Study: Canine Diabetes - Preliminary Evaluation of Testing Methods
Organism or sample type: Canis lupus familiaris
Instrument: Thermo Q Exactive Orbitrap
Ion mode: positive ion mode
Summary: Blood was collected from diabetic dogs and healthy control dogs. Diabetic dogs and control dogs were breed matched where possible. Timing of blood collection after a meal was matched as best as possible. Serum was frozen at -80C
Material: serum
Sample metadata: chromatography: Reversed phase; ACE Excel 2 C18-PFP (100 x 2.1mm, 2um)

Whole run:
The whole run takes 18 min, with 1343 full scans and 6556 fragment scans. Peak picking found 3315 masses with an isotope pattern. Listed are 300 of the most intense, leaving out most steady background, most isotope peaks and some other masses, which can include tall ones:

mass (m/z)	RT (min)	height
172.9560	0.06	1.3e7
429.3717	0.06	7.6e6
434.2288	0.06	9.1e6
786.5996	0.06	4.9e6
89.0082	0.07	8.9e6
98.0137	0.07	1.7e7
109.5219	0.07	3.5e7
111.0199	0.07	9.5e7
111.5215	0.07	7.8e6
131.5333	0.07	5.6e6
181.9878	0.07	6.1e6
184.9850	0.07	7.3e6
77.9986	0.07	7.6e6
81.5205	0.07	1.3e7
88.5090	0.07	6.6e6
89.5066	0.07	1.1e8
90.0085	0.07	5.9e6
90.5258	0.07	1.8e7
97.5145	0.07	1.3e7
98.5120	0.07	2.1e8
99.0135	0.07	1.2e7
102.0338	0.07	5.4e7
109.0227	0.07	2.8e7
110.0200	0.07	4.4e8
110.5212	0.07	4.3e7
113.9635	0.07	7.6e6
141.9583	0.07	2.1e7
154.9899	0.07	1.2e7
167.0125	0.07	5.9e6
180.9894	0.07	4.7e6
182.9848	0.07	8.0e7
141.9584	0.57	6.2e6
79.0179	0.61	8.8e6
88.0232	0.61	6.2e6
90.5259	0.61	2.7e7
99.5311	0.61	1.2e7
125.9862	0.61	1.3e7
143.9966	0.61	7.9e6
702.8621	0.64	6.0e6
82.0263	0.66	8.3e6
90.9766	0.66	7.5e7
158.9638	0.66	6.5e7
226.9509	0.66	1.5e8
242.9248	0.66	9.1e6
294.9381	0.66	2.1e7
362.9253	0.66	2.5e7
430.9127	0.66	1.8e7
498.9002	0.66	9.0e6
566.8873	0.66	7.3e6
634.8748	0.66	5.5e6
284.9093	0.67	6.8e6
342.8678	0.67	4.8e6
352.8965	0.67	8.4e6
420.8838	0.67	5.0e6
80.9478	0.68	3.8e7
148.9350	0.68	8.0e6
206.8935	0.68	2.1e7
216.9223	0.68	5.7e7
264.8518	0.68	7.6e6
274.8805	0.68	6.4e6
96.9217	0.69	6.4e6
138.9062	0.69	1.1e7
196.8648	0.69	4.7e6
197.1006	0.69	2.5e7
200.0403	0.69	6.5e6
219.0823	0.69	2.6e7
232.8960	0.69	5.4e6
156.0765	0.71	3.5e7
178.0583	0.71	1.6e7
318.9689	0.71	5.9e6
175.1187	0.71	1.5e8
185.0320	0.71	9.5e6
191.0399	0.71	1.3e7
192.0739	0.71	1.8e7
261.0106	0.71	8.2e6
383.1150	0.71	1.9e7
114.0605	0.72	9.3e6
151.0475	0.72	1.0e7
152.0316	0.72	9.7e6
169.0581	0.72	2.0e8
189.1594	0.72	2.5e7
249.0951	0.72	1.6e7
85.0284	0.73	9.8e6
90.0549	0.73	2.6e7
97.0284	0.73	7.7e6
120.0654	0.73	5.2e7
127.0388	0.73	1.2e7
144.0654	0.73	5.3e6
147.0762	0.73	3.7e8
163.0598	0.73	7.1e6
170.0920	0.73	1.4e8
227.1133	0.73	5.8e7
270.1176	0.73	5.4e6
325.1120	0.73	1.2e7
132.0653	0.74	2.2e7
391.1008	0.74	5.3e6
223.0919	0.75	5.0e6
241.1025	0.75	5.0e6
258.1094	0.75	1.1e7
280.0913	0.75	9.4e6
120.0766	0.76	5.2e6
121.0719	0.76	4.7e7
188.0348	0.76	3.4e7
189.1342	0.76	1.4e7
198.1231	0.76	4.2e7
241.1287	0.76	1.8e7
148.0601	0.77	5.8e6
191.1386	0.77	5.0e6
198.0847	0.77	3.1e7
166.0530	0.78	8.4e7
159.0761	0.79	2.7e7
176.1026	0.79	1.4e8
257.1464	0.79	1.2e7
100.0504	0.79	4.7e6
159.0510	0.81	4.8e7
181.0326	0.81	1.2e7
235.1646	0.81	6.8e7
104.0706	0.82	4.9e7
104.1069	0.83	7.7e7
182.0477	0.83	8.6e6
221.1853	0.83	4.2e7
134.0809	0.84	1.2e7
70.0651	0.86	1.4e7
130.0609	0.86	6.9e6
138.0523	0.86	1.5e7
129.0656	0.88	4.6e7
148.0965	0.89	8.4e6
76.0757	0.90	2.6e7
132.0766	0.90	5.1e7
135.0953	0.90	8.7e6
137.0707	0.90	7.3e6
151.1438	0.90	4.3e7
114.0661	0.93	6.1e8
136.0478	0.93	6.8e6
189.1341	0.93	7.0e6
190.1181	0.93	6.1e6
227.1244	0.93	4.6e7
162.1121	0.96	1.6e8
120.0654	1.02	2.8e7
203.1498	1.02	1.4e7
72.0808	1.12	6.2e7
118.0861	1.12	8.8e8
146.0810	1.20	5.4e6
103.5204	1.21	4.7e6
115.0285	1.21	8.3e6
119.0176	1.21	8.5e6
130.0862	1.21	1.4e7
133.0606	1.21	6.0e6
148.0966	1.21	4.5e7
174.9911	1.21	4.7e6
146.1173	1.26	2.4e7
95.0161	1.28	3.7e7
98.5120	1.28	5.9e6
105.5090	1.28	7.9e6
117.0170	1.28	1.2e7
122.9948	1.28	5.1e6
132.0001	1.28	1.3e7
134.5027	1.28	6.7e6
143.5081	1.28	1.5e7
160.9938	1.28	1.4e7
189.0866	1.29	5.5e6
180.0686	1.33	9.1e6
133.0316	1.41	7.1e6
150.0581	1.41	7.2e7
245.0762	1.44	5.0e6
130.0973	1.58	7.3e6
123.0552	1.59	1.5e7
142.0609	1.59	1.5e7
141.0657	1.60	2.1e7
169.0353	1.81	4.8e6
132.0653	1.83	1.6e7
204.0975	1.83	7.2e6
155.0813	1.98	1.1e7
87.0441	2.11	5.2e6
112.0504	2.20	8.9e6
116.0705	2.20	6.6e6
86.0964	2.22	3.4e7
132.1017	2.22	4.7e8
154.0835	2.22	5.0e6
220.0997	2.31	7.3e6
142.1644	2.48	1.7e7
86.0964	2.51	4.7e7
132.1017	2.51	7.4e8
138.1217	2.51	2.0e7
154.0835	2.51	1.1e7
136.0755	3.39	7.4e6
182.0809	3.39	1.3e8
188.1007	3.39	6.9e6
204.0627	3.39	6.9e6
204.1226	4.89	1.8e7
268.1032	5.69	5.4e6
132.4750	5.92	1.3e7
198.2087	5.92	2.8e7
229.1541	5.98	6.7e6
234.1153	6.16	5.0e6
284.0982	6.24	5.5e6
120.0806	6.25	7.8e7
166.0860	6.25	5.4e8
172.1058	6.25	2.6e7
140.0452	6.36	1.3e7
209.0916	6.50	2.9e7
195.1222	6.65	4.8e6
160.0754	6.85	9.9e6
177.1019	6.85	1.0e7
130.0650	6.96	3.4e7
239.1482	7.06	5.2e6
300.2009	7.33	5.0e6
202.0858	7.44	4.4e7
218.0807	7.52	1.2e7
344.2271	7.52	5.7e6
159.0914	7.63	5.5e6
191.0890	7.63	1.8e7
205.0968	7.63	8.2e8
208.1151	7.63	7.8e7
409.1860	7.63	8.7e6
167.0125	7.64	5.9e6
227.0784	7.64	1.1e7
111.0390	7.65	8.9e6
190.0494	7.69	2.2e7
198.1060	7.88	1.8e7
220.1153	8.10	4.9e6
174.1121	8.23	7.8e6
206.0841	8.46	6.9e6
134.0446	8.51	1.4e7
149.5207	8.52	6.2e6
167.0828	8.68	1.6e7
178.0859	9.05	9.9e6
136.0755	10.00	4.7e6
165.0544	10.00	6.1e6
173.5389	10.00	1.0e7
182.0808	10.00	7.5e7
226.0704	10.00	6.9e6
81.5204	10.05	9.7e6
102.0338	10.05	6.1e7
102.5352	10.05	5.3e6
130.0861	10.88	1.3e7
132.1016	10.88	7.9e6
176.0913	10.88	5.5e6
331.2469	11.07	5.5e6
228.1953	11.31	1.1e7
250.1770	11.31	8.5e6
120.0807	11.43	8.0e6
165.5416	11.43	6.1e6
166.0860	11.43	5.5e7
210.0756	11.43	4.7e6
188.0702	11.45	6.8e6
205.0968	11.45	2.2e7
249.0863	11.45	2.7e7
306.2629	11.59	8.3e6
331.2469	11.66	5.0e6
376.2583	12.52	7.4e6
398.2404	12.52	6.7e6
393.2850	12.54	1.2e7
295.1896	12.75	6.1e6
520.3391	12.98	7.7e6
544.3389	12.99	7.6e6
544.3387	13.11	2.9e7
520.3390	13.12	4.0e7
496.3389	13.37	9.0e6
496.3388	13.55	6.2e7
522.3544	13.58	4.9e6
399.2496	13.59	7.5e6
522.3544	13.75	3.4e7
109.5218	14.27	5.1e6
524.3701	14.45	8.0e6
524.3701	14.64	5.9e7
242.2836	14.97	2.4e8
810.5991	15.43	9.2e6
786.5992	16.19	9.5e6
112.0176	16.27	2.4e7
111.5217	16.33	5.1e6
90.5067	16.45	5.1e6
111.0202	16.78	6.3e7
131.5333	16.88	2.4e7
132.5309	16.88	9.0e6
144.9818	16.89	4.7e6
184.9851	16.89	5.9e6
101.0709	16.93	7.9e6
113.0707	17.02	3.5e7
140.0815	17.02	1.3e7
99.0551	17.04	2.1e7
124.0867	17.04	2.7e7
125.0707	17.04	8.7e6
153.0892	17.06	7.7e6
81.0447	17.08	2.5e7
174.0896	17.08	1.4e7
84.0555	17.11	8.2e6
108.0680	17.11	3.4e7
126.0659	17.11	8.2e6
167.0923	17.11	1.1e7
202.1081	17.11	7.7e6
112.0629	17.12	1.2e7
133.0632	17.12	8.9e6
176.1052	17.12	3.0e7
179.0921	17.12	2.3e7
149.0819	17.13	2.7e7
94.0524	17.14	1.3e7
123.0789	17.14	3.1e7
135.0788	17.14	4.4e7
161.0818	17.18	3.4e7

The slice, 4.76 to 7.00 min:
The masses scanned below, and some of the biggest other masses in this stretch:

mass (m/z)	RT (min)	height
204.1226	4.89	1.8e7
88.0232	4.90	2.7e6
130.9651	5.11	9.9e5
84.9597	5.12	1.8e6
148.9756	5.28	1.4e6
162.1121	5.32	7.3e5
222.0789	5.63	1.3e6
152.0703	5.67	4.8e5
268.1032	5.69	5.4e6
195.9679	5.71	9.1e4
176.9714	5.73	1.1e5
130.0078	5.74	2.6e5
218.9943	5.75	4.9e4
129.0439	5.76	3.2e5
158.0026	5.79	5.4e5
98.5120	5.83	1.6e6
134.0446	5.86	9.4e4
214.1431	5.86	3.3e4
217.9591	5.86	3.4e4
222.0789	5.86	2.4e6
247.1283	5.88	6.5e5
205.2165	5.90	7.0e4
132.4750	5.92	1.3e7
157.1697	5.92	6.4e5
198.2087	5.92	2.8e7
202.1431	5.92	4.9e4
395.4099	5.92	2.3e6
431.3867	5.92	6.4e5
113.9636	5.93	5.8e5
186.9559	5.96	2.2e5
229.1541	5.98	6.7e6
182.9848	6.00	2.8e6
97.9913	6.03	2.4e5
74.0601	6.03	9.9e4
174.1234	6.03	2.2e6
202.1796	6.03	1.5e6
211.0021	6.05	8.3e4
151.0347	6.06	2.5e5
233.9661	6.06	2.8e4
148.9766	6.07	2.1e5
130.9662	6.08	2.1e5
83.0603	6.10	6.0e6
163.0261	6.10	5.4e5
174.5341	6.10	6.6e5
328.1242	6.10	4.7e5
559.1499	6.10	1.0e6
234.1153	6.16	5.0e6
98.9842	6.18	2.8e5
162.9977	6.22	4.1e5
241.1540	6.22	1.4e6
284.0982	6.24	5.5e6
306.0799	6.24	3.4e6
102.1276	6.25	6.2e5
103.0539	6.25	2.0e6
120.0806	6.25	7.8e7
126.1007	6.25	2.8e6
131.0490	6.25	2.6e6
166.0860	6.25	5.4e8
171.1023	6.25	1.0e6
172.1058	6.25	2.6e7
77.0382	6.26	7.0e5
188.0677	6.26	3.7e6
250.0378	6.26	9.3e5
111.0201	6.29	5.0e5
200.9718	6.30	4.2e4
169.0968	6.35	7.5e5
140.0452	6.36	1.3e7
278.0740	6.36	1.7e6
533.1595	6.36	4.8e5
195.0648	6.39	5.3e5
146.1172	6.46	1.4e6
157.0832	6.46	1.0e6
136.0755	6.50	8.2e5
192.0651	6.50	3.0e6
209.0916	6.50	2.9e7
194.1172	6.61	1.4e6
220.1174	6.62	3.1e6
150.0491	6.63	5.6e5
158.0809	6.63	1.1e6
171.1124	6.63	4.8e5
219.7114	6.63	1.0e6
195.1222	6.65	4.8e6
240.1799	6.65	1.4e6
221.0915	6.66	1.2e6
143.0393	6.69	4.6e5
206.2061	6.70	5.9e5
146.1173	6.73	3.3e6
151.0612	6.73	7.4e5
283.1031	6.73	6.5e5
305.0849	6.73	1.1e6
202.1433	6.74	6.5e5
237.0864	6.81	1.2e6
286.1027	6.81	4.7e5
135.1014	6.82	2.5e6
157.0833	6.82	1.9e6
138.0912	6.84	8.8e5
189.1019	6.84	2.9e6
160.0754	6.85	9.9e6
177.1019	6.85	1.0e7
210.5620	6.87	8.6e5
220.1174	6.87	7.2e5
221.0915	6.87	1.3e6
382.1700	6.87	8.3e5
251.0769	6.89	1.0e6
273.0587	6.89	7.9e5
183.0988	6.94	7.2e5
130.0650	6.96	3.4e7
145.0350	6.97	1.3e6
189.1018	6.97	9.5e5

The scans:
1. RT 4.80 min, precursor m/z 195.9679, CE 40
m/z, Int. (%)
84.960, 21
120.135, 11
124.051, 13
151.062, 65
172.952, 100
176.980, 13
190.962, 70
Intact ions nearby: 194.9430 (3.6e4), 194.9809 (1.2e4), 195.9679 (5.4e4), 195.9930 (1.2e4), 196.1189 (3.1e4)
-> Reads as inorganic or metal-containing ion.

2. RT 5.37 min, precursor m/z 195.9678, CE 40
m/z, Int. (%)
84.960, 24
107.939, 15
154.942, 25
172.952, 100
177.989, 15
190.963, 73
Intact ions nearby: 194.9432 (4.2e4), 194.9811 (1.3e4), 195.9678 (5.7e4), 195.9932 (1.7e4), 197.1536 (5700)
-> Reads as inorganic or metal-containing ion.

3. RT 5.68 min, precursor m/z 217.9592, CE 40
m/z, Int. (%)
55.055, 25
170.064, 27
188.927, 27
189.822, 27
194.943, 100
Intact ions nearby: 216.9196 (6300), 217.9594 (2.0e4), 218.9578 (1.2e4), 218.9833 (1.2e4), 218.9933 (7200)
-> Reads as inorganic or metal-containing ion.

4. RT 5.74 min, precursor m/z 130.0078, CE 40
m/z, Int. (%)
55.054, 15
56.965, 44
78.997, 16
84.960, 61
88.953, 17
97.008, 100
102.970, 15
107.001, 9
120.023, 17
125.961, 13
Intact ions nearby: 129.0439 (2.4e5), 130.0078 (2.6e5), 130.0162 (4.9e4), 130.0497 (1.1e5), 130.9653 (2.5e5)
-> Unassigned. The spectrum may be mixed.

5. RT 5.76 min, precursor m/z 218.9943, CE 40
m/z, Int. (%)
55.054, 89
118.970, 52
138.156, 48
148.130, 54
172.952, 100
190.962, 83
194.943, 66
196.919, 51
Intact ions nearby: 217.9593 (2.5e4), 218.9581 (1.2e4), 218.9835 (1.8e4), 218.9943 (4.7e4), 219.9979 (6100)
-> Reads as inorganic or metal-containing ion.

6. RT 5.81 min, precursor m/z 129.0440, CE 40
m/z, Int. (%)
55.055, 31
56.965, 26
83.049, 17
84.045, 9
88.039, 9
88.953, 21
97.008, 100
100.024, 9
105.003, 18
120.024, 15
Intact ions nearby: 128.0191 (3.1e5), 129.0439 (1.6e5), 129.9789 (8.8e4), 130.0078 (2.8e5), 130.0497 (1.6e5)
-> Unassigned. The spectrum may be mixed.

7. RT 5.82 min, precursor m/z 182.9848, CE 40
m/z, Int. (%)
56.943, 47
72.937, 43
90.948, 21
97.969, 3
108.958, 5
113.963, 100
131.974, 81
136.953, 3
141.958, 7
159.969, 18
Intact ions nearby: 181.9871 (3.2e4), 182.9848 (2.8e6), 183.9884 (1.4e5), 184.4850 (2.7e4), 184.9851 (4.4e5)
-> Reads as inorganic or metal-containing ion.

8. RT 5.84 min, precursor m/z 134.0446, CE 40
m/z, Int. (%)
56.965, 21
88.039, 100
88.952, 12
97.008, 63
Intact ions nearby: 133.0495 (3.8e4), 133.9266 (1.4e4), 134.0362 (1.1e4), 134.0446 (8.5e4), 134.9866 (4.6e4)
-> Tentatively Aspartic acid, NC(CC(=O)O)C(=O)O or a related isomer (C4H7NO4, [M+H]+). Class: Carboxylic acids and derivatives.
Fragment ions:
- 88.039: C3H6NO2+ loss of CH2O2
Candidates for C4H7NO4 [M+H]+, with the chance of each:
- 43% Aspartic acid, NC(CC(=O)O)C(=O)O
- 16% Iminodiacetic acid, O=C(O)CNCC(=O)O
- 41% none of these

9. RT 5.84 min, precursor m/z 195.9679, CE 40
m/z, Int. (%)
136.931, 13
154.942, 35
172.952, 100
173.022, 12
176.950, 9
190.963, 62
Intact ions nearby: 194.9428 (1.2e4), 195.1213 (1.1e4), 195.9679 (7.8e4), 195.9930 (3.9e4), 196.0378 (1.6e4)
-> Reads as inorganic or metal-containing ion.

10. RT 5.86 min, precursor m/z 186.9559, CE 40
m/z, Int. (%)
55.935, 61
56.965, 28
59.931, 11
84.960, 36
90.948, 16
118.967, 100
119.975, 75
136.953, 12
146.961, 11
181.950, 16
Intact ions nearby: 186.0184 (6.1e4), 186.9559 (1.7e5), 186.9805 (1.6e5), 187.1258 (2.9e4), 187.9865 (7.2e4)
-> Reads as inorganic or metal-containing ion. The spectrum may be mixed.

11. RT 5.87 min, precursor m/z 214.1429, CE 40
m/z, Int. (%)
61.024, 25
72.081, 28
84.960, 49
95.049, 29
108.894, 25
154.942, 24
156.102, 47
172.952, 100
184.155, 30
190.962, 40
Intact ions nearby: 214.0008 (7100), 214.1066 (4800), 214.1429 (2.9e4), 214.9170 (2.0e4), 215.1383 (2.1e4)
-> No confident match or formula. The spectrum may be mixed.

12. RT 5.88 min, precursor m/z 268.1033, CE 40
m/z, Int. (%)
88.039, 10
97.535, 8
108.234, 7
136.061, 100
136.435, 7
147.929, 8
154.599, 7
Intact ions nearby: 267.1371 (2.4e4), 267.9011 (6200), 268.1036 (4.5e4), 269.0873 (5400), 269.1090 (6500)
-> Ion formula probably C10H14N5O4+.
Fragment ions:
- 88.039: C3H6NO2+ loss of C7H8N4O2
- 136.061: C5H6N5+ loss of C5H8O4
Candidates for C10H13N5O4 [M+H]+, with the chance of each:
- 6% 2-(hydroxymethyl)-5-(2-imino-1H-purin-9-yl)oxolane-3,4-diol, N=c1nc2c(c[nH]1)ncn2C1OC(CO)C(O)C1O
- 4% Adenosine, Nc1ncnc2c1ncn2C1OC(CO)C(O)C1O
- 90% none of these

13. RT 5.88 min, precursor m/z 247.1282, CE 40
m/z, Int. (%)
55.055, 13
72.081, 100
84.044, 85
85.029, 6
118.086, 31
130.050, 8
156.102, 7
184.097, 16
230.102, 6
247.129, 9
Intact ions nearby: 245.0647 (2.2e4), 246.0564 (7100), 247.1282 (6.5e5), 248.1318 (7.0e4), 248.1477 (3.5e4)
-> Likely gamma-glutamylvaline, CC(C)C(NC(=O)CCC(N)C(=O)O)C(=O)O (C10H18N2O5, [M+H]+). Class: Carboxylic acids and derivatives.
Fragment ions:
- 55.055: C4H7+ loss of C6H12N2O5
- 72.081: C4H10N+ valine immonium
- 84.044: C4H6NO+ loss of C6H13NO4
- 85.029: C4H5O2+ loss of C6H14N2O3
- 118.086: C5H12NO2+ (*NC(C(=O)O)C(C)C)
- 130.050: C5H8NO3+ (*C(=O)CCC(N)C(=O)O)
- 156.102: C8H14NO2+ loss of C2H5NO3
- 184.097: C9H14NO3+ loss of CH5NO2
- 230.102: C10H16NO5+ loss of NH3
- 247.129: C10H19N2O5+ (precursor)
Candidates for C10H18N2O5 [M+H]+, with the chance of each:
- 71% gamma-glutamylvaline, CC(C)C(NC(=O)CCC(N)C(=O)O)C(=O)O
- 4% 2-amino-5-[[(1S)-1-carboxybutyl]amino]-5-oxopentanoic acid, CCCC(NC(=O)CCC(N)C(=O)O)C(=O)O
- 25% none of these

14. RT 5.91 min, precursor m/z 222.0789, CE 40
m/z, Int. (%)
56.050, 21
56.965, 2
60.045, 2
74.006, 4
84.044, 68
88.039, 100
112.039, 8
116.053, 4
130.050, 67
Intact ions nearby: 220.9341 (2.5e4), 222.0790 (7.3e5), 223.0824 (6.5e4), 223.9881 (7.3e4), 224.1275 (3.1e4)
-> Likely formula C8H15NO4S ([M+H]+, ion C8H16NO4S+). Class: Carboxylic acids and derivatives.
Fragment ions:
- 56.050: C3H6N+ loss of C5H10O4S
- 74.006: C2H4NS+ loss of C6H12O4
- 84.044: C4H6NO+ loss of C4H10O3S
- 88.039: C3H6NO2+ loss of C5H10O2S
- 112.039: C5H6NO2+
- 130.050: C5H8NO3+ loss of C3H8OS

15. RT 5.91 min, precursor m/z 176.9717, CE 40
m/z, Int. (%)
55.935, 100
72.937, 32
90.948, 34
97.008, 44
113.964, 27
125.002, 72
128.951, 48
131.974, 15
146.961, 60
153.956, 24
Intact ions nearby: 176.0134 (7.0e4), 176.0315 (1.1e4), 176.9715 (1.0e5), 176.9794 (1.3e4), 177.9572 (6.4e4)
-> Reads as inorganic or metal-containing ion.

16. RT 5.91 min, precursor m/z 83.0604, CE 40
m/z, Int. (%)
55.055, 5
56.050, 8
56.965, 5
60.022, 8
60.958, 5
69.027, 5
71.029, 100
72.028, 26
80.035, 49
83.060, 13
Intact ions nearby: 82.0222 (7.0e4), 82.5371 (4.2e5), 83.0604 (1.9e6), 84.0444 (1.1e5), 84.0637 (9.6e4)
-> Likely formula C4H6N2 ([M+H]+, ion C4H7N2+). Much of the strong signal is not assigned to this ion.

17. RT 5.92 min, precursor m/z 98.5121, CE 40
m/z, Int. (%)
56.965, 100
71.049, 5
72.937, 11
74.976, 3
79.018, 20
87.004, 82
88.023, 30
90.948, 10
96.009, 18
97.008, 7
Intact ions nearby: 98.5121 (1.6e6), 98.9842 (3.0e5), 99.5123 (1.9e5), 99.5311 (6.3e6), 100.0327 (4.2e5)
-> Unknown.

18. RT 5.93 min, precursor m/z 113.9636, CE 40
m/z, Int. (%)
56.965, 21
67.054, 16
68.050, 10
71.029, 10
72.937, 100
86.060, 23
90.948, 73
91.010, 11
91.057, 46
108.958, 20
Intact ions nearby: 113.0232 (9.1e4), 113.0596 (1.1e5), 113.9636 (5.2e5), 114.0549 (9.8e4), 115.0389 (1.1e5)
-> Reads as iron adduct ion (FeC2H4NO+).

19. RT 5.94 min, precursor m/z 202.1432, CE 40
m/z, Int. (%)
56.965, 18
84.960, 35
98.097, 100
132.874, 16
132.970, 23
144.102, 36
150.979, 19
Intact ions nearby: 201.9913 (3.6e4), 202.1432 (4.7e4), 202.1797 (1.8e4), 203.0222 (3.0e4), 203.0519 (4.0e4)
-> Ion formula C10H20NO3+; adduct and structure open.
Fragment ions:
- 98.097: C6H12N+ loss of C4H8O3
- 144.102: C7H14NO2+ loss of C3H6O

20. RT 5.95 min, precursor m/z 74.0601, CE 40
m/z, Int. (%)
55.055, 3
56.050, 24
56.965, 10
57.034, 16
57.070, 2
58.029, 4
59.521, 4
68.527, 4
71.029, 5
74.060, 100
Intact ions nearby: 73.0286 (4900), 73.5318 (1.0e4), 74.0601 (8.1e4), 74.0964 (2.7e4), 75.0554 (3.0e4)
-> Likely formula C3H7NO ([M+H]+, ion C3H8NO+).
Fragment ions:
- 56.050: C3H6N+ loss of H2O
- 57.034: C3H5O+ loss of NH3
- 58.029: C2H4NO+ loss of CH4
- 74.060: C3H8NO+ (precursor)
Candidates for C3H7NO [M+H]+, with the chance of each:
- 43% Aminoacetone, CC(=O)CN
- 4% Propanamide, CCC(N)=O
- 3% 3-Aminopropanal, NCCC=O
- 50% none of these

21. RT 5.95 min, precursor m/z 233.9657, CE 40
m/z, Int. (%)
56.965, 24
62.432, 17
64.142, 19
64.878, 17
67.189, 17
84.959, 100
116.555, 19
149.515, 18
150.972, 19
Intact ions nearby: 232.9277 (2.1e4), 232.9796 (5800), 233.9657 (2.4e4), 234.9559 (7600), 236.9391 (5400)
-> Reads as inorganic or metal-containing ion. A better scan would help confirm this.

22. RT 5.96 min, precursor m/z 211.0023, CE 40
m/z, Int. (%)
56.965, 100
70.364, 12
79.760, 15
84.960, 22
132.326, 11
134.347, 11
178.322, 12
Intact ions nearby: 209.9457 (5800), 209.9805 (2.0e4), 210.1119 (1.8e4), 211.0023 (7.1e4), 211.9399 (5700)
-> Reads as inorganic or metal-containing ion. A better scan would help confirm this.

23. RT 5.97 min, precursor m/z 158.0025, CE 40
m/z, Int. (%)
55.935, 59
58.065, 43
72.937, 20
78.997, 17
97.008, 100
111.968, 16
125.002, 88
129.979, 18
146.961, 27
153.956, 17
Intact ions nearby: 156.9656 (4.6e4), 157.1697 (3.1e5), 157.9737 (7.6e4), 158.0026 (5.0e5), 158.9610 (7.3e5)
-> Reads as inorganic or metal-containing ion. A better scan would help confirm this.

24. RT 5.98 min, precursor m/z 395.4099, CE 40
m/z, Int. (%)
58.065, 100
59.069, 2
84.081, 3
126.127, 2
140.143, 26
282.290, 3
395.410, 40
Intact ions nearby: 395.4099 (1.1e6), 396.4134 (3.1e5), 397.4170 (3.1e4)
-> C24H50N4, seen as [M+H]+. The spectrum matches HALS: 61260-55-7, CC1(C)CC(NCCCCCCNC2CC(C)(C)NC(C)(C)C2)CC(C)(C)N1 (MSI level 2).
Fragment ions:
- 58.065: C3H8N+
- 84.081: C5H10N+ tetrahydropyridinium (piperidine type)
- 126.127: C8H16N+
- 140.143: C9H18N+ (*C1CC(C)(C)NC(C)(C)C1)
- 282.290: C17H36N3+ loss of C7H15N
- 395.410: C24H51N4+ (precursor)

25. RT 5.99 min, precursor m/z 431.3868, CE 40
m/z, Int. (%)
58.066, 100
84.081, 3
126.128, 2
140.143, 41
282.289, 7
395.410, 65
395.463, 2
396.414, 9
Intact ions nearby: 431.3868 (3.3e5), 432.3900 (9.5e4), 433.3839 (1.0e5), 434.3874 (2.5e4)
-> Losses from the precursor: HCl to 395.410.

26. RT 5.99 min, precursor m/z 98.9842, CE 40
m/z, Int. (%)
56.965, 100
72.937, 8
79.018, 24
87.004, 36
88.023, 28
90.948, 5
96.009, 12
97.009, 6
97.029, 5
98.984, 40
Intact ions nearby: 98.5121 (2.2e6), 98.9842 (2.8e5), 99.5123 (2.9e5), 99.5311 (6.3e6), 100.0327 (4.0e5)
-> Ion formula probably C2H4KO2+. Much of the strong signal is not assigned to this ion. The spectrum may be mixed.

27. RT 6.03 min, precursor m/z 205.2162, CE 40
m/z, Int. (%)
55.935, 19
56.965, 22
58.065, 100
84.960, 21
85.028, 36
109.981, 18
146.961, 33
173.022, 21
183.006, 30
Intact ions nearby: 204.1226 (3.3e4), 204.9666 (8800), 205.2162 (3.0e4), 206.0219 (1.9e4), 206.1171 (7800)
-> No confident match or formula.

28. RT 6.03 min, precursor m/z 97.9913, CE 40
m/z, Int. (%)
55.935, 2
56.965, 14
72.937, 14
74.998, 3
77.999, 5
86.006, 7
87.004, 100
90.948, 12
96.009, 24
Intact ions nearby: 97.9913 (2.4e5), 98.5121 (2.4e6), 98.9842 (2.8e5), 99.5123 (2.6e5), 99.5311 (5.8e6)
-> Reads as inorganic or metal-containing ion. A better scan would help confirm this. The spectrum may be mixed.

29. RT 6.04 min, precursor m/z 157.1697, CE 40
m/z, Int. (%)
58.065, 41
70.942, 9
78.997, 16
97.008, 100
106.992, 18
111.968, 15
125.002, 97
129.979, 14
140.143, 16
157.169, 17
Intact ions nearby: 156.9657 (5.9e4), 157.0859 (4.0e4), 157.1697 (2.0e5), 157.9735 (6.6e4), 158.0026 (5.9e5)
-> Ion formula C9H21N2+; adduct and structure open. Much of the strong signal is not assigned to this ion.

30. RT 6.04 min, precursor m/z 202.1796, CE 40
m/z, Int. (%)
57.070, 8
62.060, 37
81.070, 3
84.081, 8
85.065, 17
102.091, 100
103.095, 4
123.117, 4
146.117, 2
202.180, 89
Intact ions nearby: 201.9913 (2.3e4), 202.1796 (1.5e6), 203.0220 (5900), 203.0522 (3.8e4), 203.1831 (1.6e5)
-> Level 2: 4-Hydroxy-1-(2-hydroxyethyl)-2,2,6,6-tetramethylpiperidine | C11H23NO2 | [M+H]+ | CC1(C)CC(O)CC(C)(C)N1CCO No standard was run, so an isomer is possible.
Fragment ions:
- 57.070: C4H9+ loss of C7H15NO2
- 62.060: C2H8NO+ loss of C9H16O
- 81.070: C6H9+
- 84.081: C5H10N+ tetrahydropyridinium (piperidine type)
- 85.065: C5H9O+ loss of C6H15NO
- 102.091: C5H12NO+ loss of C6H12O
- 123.117: C9H15+
- 146.117: C7H16NO2+ loss of C4H8
- 202.180: C11H24NO2+ (precursor)

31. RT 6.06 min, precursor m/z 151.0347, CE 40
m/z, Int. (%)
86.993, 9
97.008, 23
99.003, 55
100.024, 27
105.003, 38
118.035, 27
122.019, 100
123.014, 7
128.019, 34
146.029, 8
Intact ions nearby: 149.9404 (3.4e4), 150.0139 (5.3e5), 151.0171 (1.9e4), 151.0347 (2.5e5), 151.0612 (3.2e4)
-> Reads as magnesium adduct ion (MgC5H7N2O2+).

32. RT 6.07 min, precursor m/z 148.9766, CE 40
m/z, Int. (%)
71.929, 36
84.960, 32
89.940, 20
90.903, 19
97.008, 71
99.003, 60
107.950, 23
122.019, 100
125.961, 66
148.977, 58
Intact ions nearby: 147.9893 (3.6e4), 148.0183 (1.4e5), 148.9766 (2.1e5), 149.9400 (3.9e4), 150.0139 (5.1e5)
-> Reads as inorganic or metal-containing ion.

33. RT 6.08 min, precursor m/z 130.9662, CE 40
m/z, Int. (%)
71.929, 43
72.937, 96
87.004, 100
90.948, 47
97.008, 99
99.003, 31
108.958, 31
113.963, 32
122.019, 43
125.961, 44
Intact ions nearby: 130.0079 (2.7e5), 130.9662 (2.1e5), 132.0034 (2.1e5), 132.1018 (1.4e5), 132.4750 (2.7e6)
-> Reads as iron adduct ion (FeC2H5NO2+). The spectrum may be mixed.

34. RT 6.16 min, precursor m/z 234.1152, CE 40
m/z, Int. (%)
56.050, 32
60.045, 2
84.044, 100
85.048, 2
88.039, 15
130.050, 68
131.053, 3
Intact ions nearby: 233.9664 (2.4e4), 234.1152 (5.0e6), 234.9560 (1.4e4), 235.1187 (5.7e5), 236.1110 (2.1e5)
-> Ion formula probably C10H20NO3S+. Class: Carboxylic acids and derivatives.
Fragment ions:
- 56.050: C3H6N+ loss of C7H14O3S
- 84.044: C4H6NO+ loss of C6H14O2S
- 88.039: C3H6NO2+ loss of C7H14OS
- 130.050: C5H8NO3+ loss of C5H12S
Candidates, with the chance of each:
- 13% CCCC[S+](C)CC(NC(C)=O)C(=O)O as [M]+ (in silico)
- 3% 2-acetamido-3-pentylsulfanylpropanoic acid, CCCCCSCC(NC(C)=O)C(=O)O as [M+H]+
- 84% none of these

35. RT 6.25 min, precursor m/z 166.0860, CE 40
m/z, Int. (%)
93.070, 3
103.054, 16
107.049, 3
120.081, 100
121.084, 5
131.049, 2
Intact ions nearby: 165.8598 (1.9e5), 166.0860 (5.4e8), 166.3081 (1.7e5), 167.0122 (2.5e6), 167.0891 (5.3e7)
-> Phenylalanine, C9H11NO2, [M+H]+, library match (level 2). SMILES c1cccc(CC(N)C(=O)O)c1 No standard was run, so an isomer is possible. Belongs to Organic acids and derivatives > Carboxylic acids and derivatives.
Fragment ions:
- 93.070: C7H9+ loss of C2H3NO2
- 103.054: C8H7+ loss of CH5NO2
- 107.049: C7H7O+ loss of C2H5NO
- 120.081: C8H10N+ loss of CH2O2
- 131.049: C9H7O+ loss of H2O + NH3

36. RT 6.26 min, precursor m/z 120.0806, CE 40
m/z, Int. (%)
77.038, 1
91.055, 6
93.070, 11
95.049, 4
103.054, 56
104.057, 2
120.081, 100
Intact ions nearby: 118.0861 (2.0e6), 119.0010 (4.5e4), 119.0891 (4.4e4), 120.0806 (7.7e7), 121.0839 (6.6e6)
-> Elutes with scan 35, whose fragments include this mass, so it may be a piece formed before the scan. From this scan alone: Ion formula C8H10N+; adduct and structure open. Possibly formed in the source.
Fragment ions:
- 91.055: C7H7+ loss of CH3N
- 93.070: C7H9+ loss of HCN
- 103.054: C8H7+ loss of NH3
- 120.081: C8H10N+ (precursor)

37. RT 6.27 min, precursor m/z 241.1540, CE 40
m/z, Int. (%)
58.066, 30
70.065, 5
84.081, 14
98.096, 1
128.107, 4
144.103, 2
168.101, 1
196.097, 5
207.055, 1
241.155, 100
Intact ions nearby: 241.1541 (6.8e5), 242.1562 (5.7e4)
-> Ion formula C12H21N2O3+; adduct and structure open. Class: Carboxylic acids and derivatives.
Fragment ions:
- 58.066: C3H8N+ loss of C9H13NO3
- 70.065: C4H8N+ loss of C8H13NO3
- 84.081: C5H10N+ loss of C7H11NO3
- 98.096: C6H12N+ loss of C6H9NO3
- 128.107: C7H14NO+ loss of C5H7NO2
- 144.103: C7H14NO2+ loss of C5H7NO
- 168.101: C9H14NO2+ loss of C3H7NO
- 196.097: C10H14NO3+ loss of C2H7N
- 241.155: C12H21N2O3+ (precursor)

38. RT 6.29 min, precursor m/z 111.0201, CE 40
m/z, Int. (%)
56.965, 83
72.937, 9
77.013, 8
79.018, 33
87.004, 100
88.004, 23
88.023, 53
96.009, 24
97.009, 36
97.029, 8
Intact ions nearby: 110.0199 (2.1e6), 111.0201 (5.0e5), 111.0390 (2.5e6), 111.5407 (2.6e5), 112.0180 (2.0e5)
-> Not annotated. The spectrum may be mixed.

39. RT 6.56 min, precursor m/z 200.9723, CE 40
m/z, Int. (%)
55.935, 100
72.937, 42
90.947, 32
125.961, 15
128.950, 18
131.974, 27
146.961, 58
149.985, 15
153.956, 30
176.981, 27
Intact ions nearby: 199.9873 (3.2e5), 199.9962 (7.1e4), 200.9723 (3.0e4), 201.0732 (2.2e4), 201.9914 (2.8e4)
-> Reads as inorganic or metal-containing ion. The spectrum may be mixed.

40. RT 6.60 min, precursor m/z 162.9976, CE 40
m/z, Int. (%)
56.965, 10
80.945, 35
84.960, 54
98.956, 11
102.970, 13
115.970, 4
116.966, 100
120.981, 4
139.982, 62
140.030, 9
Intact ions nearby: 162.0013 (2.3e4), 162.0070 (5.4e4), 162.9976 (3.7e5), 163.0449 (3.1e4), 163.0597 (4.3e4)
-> Reads as inorganic or metal-containing ion. A better scan would help confirm this.

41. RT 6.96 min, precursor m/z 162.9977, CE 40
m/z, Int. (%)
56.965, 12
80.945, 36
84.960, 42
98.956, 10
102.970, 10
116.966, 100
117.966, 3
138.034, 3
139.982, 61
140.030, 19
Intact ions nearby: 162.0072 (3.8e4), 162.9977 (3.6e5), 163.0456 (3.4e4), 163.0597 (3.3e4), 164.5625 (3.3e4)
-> Reads as inorganic or metal-containing ion.

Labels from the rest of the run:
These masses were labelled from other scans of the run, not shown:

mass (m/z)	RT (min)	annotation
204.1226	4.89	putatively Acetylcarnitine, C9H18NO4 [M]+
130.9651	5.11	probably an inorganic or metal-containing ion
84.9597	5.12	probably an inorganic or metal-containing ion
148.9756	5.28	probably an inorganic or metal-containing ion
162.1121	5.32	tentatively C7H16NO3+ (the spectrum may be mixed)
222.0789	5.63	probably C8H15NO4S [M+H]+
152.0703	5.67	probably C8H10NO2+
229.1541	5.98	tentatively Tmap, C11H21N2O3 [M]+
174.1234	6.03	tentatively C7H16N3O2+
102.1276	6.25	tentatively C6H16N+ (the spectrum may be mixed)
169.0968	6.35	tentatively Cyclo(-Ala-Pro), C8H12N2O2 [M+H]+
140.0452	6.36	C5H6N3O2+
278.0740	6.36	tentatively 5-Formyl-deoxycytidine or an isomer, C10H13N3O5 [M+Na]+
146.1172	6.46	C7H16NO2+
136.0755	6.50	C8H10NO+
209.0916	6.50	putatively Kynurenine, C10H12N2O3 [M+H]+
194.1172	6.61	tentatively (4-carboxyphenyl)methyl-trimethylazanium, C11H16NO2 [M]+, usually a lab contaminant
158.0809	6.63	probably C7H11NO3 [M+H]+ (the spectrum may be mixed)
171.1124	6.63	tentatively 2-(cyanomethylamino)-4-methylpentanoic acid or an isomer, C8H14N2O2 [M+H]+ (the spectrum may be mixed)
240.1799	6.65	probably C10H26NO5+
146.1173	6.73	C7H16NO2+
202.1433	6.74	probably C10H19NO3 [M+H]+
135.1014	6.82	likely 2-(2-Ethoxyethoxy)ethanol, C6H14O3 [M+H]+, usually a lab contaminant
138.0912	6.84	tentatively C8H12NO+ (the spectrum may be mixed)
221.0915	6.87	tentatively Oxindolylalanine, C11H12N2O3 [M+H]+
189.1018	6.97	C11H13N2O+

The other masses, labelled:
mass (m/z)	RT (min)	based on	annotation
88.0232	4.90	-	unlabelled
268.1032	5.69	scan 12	tentatively C10H14N5O4+
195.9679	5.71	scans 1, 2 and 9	probably an inorganic or metal-containing ion
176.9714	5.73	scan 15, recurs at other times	probably an inorganic or metal-containing ion (perhaps background, or a peak's tail)
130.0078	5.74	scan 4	unlabelled
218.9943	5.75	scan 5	probably an inorganic or metal-containing ion
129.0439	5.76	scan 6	unlabelled
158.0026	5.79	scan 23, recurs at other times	probably an inorganic or metal-containing ion (perhaps background, or a peak's tail)
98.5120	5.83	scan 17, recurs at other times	unlabelled (perhaps background, or a peak's tail)
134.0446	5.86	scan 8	tentatively Aspartic acid or an isomer, C4H7NO4 [M+H]+
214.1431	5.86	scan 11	unlabelled
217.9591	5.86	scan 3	probably an inorganic or metal-containing ion
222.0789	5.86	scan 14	probably C8H15NO4S [M+H]+
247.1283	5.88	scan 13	likely gamma-glutamylvaline, C10H18N2O5 [M+H]+
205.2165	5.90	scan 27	unlabelled
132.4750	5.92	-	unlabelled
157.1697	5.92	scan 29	probably C9H21N2+ (the spectrum may be mixed)
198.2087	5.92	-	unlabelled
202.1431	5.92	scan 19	C10H20NO3+
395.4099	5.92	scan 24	putatively HALS: 61260-55-7, C24H50N4 [M+H]+, usually a lab contaminant
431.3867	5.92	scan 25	unlabelled
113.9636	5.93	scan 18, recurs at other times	probably an iron adduct ion (perhaps background, or a peak's tail)
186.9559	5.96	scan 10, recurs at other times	probably an inorganic or metal-containing ion (perhaps background, or a peak's tail)
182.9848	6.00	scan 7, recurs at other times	probably an inorganic or metal-containing ion (perhaps background, or a peak's tail)
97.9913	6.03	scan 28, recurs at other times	probably an inorganic or metal-containing ion (perhaps background, or a peak's tail)
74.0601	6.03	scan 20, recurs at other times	probably C3H7NO [M+H]+ (perhaps background, or a peak's tail)
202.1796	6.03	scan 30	putatively 4-Hydroxy-1-(2-hydroxyethyl)-2,2,6,6-tetramethylpiperidine, C11H23NO2 [M+H]+, usually a lab contaminant
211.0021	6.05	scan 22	probably an inorganic or metal-containing ion
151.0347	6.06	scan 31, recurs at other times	probably a magnesium adduct ion (perhaps background, or a peak's tail)
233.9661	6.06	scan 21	probably an inorganic or metal-containing ion
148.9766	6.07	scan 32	probably an inorganic or metal-containing ion
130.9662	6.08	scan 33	probably an iron adduct ion
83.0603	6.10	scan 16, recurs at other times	probably C4H6N2 [M+H]+ (the spectrum may be mixed) (perhaps background, or a peak's tail)
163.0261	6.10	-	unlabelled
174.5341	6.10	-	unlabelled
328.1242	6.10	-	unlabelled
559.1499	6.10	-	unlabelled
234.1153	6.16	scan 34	tentatively C10H20NO3S+
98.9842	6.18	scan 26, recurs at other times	tentatively C2H4KO2+ (the spectrum may be mixed) (perhaps background, or a peak's tail)
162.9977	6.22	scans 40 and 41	probably an inorganic or metal-containing ion
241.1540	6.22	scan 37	C12H21N2O3+
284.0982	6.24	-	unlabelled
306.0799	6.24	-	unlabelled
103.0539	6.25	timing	probably an in-source fragment of the molecule that gives 166.0860 (putatively Phenylalanine)
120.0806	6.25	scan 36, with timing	C8H10N+, probably an in-source fragment of the molecule that gives 166.0860 (putatively Phenylalanine)
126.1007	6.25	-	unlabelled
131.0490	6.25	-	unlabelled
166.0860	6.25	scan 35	putatively Phenylalanine, C9H11NO2 [M+H]+
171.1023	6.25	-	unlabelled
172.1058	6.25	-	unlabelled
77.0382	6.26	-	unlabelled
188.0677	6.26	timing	probably [M+Na]+ of the molecule that gives 166.0860 (putatively Phenylalanine)
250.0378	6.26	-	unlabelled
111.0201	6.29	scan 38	unlabelled
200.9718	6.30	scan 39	probably an inorganic or metal-containing ion
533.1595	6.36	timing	probably [2M+Na]+ of the molecule that gives 278.0740 (tentatively 5-Formyl-deoxycytidine or an isomer)
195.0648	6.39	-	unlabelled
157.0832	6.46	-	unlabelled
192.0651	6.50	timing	probably [M+H-NH3]+ of the molecule that gives 209.0916 (putatively Kynurenine)
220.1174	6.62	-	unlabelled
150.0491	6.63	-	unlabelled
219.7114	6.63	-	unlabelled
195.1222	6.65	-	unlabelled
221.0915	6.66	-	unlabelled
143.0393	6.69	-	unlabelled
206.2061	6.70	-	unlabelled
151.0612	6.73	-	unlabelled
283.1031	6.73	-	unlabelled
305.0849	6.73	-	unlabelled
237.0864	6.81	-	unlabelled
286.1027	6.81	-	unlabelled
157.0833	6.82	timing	probably [M+Na]+ of the molecule that gives 135.1014 (likely 2-(2-Ethoxyethoxy)ethanol), usually a lab contaminant
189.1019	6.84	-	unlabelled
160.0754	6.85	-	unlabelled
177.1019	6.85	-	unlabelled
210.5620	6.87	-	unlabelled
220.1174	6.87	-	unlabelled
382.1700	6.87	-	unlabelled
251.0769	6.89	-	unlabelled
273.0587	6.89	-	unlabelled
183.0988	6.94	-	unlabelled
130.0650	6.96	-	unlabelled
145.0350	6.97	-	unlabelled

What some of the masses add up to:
- At 6.25 min, 4 masses probably come from one molecule, putatively Phenylalanine (C9H11NO2): 166.0860 [M+H]+, 188.0677 [M+Na]+, 103.0539 fragment and 120.0806 fragment.
- At 6.36 min, 2 masses probably come from one molecule, tentatively 5-Formyl-deoxycytidine or an isomer (C10H13N3O5): 278.0740 [M+Na]+ and 533.1595 [2M+Na]+.
- At 6.50 min, 2 masses probably come from one molecule, putatively Kynurenine (C10H12N2O3): 209.0916 [M+H]+ and 192.0651 [M+H-NH3]+.
- At 6.82 min, 2 masses probably come from one molecule, likely 2-(2-Ethoxyethoxy)ethanol (C6H14O3), usually a lab contaminant: 135.1014 [M+H]+ and 157.0833 [M+Na]+.